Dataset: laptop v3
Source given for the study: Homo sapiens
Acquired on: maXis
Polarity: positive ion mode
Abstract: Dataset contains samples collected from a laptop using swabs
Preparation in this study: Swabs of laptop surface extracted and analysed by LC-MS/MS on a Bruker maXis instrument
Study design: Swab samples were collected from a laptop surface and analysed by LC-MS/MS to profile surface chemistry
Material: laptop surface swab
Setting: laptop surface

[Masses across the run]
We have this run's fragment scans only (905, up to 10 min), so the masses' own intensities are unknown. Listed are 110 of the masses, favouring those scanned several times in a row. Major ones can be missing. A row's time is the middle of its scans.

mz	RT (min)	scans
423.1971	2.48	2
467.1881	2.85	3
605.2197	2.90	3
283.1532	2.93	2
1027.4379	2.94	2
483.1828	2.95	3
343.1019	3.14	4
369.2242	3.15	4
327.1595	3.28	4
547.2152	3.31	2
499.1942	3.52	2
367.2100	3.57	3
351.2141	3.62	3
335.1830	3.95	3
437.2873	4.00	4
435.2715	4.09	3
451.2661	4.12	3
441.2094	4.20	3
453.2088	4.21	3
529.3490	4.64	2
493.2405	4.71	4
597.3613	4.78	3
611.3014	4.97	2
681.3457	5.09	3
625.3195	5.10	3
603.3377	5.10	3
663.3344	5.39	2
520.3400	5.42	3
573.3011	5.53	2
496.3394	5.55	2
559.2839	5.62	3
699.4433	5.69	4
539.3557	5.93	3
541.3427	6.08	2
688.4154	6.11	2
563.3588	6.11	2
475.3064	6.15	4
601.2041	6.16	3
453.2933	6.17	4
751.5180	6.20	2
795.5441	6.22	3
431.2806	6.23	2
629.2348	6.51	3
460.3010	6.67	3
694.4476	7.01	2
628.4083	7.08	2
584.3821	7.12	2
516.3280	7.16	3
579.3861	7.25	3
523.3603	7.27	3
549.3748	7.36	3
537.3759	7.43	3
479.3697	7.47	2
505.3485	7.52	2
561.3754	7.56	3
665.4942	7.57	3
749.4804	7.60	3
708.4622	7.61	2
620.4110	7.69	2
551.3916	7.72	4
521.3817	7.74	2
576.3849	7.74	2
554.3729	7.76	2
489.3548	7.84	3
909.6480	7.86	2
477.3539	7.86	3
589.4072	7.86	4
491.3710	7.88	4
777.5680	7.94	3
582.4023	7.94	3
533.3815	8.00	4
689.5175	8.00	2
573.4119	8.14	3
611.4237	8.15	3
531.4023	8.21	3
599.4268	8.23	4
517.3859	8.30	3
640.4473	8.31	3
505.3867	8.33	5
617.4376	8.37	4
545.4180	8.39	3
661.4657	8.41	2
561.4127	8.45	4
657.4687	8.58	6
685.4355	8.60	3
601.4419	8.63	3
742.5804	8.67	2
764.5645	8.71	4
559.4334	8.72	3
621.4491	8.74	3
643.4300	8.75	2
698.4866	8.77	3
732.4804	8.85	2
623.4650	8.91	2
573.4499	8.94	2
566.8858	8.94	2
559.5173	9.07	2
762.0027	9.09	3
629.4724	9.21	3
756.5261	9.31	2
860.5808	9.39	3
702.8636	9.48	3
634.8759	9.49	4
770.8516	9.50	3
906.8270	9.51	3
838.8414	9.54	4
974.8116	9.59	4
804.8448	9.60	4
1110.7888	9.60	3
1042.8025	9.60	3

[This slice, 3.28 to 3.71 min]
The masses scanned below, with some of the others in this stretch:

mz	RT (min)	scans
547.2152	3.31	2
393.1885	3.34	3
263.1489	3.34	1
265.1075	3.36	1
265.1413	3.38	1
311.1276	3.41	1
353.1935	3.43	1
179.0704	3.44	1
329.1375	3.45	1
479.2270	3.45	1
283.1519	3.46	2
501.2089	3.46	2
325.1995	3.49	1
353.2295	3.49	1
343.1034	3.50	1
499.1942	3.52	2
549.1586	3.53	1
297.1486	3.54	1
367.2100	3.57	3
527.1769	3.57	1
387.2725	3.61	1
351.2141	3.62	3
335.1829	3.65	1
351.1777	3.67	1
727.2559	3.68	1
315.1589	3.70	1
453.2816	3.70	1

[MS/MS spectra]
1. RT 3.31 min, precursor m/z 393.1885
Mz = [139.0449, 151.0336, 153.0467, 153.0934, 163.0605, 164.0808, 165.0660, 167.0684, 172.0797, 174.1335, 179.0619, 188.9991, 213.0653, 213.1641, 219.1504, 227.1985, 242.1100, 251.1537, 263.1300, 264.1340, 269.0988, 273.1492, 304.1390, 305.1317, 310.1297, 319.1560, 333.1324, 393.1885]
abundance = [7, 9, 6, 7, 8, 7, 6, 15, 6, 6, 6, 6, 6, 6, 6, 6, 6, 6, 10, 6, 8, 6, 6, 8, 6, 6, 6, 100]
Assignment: The ion is C19H30NaO7+. Another ion of the same compound would help confirm this.

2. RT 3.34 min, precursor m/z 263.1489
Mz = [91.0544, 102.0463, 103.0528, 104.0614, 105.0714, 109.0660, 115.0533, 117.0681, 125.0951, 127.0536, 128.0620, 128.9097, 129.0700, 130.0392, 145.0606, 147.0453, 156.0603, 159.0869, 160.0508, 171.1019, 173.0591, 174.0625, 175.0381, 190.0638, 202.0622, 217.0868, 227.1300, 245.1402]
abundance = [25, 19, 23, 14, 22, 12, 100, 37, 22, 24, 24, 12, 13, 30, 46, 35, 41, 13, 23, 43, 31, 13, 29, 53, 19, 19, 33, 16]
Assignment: Tentative composition C12H23O6+. This spectrum alone may not be enough to confirm it.

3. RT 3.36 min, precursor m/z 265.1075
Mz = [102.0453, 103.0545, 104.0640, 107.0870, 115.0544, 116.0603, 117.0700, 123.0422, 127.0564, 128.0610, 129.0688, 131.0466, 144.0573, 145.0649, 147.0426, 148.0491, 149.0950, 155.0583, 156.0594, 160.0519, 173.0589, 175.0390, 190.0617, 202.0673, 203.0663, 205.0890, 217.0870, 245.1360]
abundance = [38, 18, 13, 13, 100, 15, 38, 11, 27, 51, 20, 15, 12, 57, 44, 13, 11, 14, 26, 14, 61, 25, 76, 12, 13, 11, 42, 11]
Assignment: Likely formula C14H16O5 ([M+H]+, ion C14H17O5+).
Candidates for C14H16O5 [M+H]+, with the chance of each:
COC(=O)C=CC=Cc1cc(OC)c(O)c(OC)c1, p=0.10
none of these, p=0.90
Assigned peaks:
102.0453 = C8H6+•
103.0545 = C8H7+
115.0544 = C9H7+
117.0700 = C9H9+
128.0610 = C10H8+•
129.0688 = C10H9+
144.0573 = C10H8O+•
145.0649 = C10H9O+
149.0950 = C10H13O+
160.0519 = C10H8O2+•
173.0589 = C11H9O2+ (C3H8O3 lost)
175.0390 = C10H7O3+ (C4H10O2 lost)
190.0617 = C11H10O3+•
217.0870 = C13H13O3+ (CH4O2 lost)

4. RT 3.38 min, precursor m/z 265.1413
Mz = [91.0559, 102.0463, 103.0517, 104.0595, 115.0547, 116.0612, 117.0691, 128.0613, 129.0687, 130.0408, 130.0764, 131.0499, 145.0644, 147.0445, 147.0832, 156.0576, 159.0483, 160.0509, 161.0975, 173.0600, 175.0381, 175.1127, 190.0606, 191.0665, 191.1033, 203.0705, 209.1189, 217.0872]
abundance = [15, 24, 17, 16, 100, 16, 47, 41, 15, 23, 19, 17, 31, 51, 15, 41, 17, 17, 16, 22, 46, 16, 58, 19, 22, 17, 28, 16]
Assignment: By mass alone: 117.0691 C9H9+.

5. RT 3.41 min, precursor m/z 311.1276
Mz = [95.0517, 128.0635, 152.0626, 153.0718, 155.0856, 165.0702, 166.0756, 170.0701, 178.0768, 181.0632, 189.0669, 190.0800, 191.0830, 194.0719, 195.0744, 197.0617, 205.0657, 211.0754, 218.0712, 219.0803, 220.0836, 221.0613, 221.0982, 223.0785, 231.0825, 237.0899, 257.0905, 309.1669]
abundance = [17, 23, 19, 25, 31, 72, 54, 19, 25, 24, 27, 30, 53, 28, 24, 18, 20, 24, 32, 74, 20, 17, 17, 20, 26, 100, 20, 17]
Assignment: Likely formula C19H18O4 ([M+H]+, ion C19H19O4+).

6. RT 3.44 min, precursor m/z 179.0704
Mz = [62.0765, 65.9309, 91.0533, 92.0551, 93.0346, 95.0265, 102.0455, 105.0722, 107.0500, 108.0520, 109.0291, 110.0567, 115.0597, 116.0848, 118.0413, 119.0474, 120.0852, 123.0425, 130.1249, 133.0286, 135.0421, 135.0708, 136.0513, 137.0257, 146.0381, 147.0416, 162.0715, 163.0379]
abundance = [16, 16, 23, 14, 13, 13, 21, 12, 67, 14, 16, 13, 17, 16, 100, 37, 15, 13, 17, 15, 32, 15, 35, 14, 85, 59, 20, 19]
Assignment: Likely formula C10H10O3 ([M+H]+, ion C10H11O3+). Much of the strong signal is not assigned to this ion.

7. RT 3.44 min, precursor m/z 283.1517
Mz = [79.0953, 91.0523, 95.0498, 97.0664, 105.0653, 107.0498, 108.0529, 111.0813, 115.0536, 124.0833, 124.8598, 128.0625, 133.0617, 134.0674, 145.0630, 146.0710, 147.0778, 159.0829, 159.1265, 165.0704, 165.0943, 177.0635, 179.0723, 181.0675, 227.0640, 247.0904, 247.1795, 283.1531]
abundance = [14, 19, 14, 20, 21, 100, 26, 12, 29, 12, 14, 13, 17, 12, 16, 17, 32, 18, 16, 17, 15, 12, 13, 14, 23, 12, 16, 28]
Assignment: By mass alone: 115.0536 C9H7+, 111.0813 C7H11O+, 105.0653 C3H9N2O2+.

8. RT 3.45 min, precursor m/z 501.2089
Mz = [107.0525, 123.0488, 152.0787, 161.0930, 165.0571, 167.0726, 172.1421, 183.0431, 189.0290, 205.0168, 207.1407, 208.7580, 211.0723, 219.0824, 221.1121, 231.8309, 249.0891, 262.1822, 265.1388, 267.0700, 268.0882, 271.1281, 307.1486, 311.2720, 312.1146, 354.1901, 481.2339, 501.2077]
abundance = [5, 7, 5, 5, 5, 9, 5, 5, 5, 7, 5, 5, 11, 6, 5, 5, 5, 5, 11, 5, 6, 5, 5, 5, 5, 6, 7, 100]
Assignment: Tentative composition C25H34NaO9+. Another ion of the same compound would help confirm this.

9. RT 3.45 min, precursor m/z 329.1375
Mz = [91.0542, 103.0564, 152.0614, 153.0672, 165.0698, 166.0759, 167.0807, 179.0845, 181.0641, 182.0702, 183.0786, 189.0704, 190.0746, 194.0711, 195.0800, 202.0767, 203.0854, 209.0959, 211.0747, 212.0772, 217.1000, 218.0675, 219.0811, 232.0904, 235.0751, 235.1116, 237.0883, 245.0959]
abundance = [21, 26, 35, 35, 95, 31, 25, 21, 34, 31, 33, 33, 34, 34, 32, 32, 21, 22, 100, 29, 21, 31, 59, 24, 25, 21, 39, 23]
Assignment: The ion is C19H21O5+.
Assigned peaks:
91.0542 = C7H7+
152.0614 = C12H8+•
165.0698 = C13H9+
179.0845 = C14H11+
181.0641 = C13H9O+
195.0800 = C14H11O+
202.0767 = C16H10+•
203.0854 = C16H11+
209.0959 = C15H13O+
211.0747 = C14H11O2+
217.1000 = C17H13+
219.0811 = C16H11O+
235.0751 = C16H11O2+
235.1116 = C17H15O+ (C2H6O4 lost)
245.0959 = C18H13O+

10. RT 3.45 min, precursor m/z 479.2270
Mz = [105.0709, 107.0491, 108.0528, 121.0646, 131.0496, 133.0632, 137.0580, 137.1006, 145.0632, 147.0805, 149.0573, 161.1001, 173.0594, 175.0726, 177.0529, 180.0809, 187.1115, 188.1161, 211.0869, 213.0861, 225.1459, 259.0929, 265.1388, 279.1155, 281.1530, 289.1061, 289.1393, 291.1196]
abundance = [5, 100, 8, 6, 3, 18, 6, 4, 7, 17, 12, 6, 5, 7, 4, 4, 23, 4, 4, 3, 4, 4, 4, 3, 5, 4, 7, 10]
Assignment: Likely formula C25H34O9 ([M+H]+, ion C25H35O9+). This scan alone may not settle the call.
Candidates for C25H34O9 [M+H]+, with the chance of each:
OCC1OC(OC(CCc2ccc(O)cc2)CC(O)CCc2ccc(O)cc2)C(O)C(O)C1O, p=0.14
OCC1OC(OC(CCc2ccc(O)cc2)C(O)CCCc2ccc(O)cc2)C(O)C(O)C1O, p=0.03
OCC1OC(OC(CCCC(O)c2ccc(O)cc2)CCc2ccc(O)cc2)C(O)C(O)C1O (in silico), p=0.03
none of these, p=0.80
Assigned peaks:
105.0709 = C8H9+
107.0491 = C7H7O+
121.0646 = C8H9O+
147.0805 = C10H11O+
173.0594 = C11H9O2+
187.1115 = C13H15O+
281.1530 = C19H21O2+

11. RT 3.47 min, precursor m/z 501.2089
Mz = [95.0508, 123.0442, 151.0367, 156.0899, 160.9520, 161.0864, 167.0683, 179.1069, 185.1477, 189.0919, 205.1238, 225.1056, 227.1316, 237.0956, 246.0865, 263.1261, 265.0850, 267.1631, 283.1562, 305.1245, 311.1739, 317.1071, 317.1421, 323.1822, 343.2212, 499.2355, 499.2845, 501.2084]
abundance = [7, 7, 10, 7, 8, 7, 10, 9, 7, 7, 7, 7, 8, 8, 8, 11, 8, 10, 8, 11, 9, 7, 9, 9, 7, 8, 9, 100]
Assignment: Comes out with scan 10, and the two masses fit one molecule, C25H34O9, as [M+H]+ there and [M+Na]+ here. So this ion is probably C25H34NaO9+.

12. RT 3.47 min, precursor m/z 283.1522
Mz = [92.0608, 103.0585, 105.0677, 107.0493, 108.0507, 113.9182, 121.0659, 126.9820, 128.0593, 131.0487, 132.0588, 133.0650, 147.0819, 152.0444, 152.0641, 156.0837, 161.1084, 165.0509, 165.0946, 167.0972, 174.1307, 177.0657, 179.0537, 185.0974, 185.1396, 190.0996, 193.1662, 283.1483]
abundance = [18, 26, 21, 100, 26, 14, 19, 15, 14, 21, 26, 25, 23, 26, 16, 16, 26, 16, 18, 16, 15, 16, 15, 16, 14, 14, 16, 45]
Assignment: Tentative composition C15H23O5+. This scan alone may not settle the call. Much of the strong signal is not assigned to this ion.

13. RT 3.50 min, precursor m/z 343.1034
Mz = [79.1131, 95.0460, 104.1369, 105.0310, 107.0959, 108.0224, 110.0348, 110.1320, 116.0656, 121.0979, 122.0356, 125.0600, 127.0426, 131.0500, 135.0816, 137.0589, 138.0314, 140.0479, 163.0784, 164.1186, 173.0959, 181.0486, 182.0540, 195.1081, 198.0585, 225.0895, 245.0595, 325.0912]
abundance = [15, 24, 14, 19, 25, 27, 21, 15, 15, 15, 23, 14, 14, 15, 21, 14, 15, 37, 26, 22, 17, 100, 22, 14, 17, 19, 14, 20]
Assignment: Tentative composition C15H19O9+. This scan alone may not settle the call. Much of the strong signal is not assigned to this ion.

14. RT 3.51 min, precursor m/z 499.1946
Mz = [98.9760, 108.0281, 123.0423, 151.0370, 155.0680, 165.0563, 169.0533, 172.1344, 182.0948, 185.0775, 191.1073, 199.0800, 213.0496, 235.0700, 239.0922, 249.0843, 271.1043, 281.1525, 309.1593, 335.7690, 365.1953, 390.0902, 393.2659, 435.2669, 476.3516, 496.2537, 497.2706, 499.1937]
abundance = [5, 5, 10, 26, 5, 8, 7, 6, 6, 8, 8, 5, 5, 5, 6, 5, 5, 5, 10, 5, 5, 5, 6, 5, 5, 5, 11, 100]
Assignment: Tentative composition C25H32NaO9+. Another ion of the same compound would help confirm this.

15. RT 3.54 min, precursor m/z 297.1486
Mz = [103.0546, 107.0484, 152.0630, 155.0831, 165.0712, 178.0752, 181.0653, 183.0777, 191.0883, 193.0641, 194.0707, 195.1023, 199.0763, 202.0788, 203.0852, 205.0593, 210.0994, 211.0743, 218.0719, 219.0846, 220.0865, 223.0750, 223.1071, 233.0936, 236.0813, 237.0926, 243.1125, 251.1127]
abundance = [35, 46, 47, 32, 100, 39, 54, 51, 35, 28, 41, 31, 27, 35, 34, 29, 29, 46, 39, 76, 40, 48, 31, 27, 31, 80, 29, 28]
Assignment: Likely formula C19H20O3 ([M+H]+, ion C19H21O3+).

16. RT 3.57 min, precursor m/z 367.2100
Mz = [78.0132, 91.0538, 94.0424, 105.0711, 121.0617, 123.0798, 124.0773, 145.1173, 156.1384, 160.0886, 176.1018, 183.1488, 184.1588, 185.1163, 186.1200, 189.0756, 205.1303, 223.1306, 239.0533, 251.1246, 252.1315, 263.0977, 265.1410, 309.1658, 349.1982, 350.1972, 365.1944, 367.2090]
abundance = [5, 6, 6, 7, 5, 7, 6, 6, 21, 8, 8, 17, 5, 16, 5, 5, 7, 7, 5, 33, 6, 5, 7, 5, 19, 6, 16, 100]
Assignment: Tentative composition C18H32NaO6+. This scan alone may not settle the call.

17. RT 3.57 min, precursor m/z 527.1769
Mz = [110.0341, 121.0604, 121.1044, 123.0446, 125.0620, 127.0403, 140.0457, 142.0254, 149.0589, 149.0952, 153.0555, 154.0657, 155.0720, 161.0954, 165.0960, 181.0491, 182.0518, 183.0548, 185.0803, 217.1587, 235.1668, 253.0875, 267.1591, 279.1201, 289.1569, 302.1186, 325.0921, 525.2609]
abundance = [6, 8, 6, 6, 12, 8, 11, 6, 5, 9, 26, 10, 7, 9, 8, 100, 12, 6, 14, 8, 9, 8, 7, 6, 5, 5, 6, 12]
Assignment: The ion is C24H31O13+.
Assigned peaks:
123.0446 = C7H7O2+
140.0457 = C7H8O3+•
149.0589 = C9H9O2+
149.0952 = C10H13O+
153.0555 = C8H9O3+
161.0954 = C11H13O+
181.0491 = C9H9O4+
185.0803 = C9H13O4+
217.1587 = C15H21O+
253.0875 = C16H13O3+
267.1591 = C15H23O4+
289.1569 = C21H21O+
325.0921 = C15H17O8+

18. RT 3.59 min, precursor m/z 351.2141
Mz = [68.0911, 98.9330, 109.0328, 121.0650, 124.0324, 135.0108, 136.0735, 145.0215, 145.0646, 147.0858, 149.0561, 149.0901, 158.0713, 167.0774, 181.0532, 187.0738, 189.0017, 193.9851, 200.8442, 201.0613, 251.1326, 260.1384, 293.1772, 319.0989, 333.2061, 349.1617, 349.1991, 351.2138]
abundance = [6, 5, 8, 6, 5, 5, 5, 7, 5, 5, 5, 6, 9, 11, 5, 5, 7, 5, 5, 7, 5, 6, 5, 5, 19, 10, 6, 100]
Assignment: By mass alone: 121.0650 C8H9O+.

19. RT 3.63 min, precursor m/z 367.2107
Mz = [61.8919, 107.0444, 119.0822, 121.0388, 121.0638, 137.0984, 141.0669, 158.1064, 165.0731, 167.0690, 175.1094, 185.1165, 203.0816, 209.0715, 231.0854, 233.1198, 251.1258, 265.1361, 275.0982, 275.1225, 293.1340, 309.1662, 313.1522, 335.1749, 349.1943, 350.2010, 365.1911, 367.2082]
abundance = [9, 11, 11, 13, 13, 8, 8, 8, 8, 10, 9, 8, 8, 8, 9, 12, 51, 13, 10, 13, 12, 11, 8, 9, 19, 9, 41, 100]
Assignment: Tentative composition C18H32NaO6+. This scan alone may not settle the call.

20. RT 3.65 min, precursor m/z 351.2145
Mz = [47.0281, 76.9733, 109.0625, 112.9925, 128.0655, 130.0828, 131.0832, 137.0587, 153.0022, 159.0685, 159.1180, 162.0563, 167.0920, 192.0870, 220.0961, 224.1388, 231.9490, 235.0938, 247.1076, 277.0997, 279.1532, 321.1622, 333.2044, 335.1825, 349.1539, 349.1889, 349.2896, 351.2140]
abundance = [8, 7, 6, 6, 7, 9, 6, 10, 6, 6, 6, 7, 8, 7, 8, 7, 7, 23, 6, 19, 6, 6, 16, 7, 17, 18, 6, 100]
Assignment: Mass differences fit H2O to 333.2044.

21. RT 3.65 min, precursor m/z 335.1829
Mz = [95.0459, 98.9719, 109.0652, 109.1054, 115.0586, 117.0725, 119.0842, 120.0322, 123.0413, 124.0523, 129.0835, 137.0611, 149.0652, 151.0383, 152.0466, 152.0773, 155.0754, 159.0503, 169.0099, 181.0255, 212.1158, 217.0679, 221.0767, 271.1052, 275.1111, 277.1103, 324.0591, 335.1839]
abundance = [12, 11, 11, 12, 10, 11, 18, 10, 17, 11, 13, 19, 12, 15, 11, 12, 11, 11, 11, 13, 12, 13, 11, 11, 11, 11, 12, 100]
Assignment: Tentative composition C17H28NaO5+.

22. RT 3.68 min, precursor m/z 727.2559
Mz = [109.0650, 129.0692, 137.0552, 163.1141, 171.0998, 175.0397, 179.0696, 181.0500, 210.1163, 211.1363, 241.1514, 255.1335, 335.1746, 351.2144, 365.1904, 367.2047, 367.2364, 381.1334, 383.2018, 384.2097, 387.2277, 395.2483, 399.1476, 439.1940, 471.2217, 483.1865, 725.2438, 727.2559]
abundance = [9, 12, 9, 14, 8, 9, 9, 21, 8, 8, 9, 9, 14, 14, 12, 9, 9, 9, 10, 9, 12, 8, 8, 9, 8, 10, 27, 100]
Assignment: Likely formula C35H44O15 ([M+Na]+, ion C35H44NaO15+). Likely class: Lignan glycosides. Another ion of the same compound would help confirm this.
Assigned peaks:
109.0650 = C7H9O+
129.0692 = C10H9+
171.0998 = C7H16NaO3+
175.0397 = C10H7O3+
179.0696 = C10H11O3+
181.0500 = C9H9O4+
365.1904 = C27H25O+
381.1334 = C22H21O6+
387.2277 = C25H32NaO2+
727.2559 = precursor

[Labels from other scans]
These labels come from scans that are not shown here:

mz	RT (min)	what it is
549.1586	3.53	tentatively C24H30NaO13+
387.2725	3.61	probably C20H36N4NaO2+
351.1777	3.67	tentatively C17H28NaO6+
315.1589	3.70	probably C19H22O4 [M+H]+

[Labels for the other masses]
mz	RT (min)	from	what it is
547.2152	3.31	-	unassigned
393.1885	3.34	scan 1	probably C19H30NaO7+
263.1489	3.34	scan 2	tentatively C12H23O6+
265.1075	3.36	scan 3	probably C14H16O5 [M+H]+
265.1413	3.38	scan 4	unassigned
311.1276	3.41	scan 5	probably C19H18O4 [M+H]+
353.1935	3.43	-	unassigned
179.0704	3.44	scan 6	probably C10H10O3 [M+H]+ (the spectrum may be mixed)
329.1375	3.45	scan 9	C19H21O5+
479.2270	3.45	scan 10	probably C25H34O9 [M+H]+
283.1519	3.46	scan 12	tentatively C15H23O5+ (the spectrum may be mixed)
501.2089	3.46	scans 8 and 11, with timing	probably [M+Na]+ of the molecule that gives 479.2270 (C25H34O9)
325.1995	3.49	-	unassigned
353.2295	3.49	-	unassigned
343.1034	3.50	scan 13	tentatively C15H19O9+ (the spectrum may be mixed)
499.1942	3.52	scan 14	tentatively C25H32NaO9+
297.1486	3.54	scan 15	probably C19H20O3 [M+H]+
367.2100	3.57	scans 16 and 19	tentatively C18H32NaO6+
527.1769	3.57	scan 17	C24H31O13+
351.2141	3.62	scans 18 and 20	unassigned
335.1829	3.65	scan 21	tentatively C17H28NaO5+
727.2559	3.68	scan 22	probably C35H44O15 [M+Na]+
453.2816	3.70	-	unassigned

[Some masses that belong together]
- At 3.45 min, 2 masses probably come from one molecule, C25H34O9: 479.2270 [M+H]+ and 501.2089 [M+Na]+.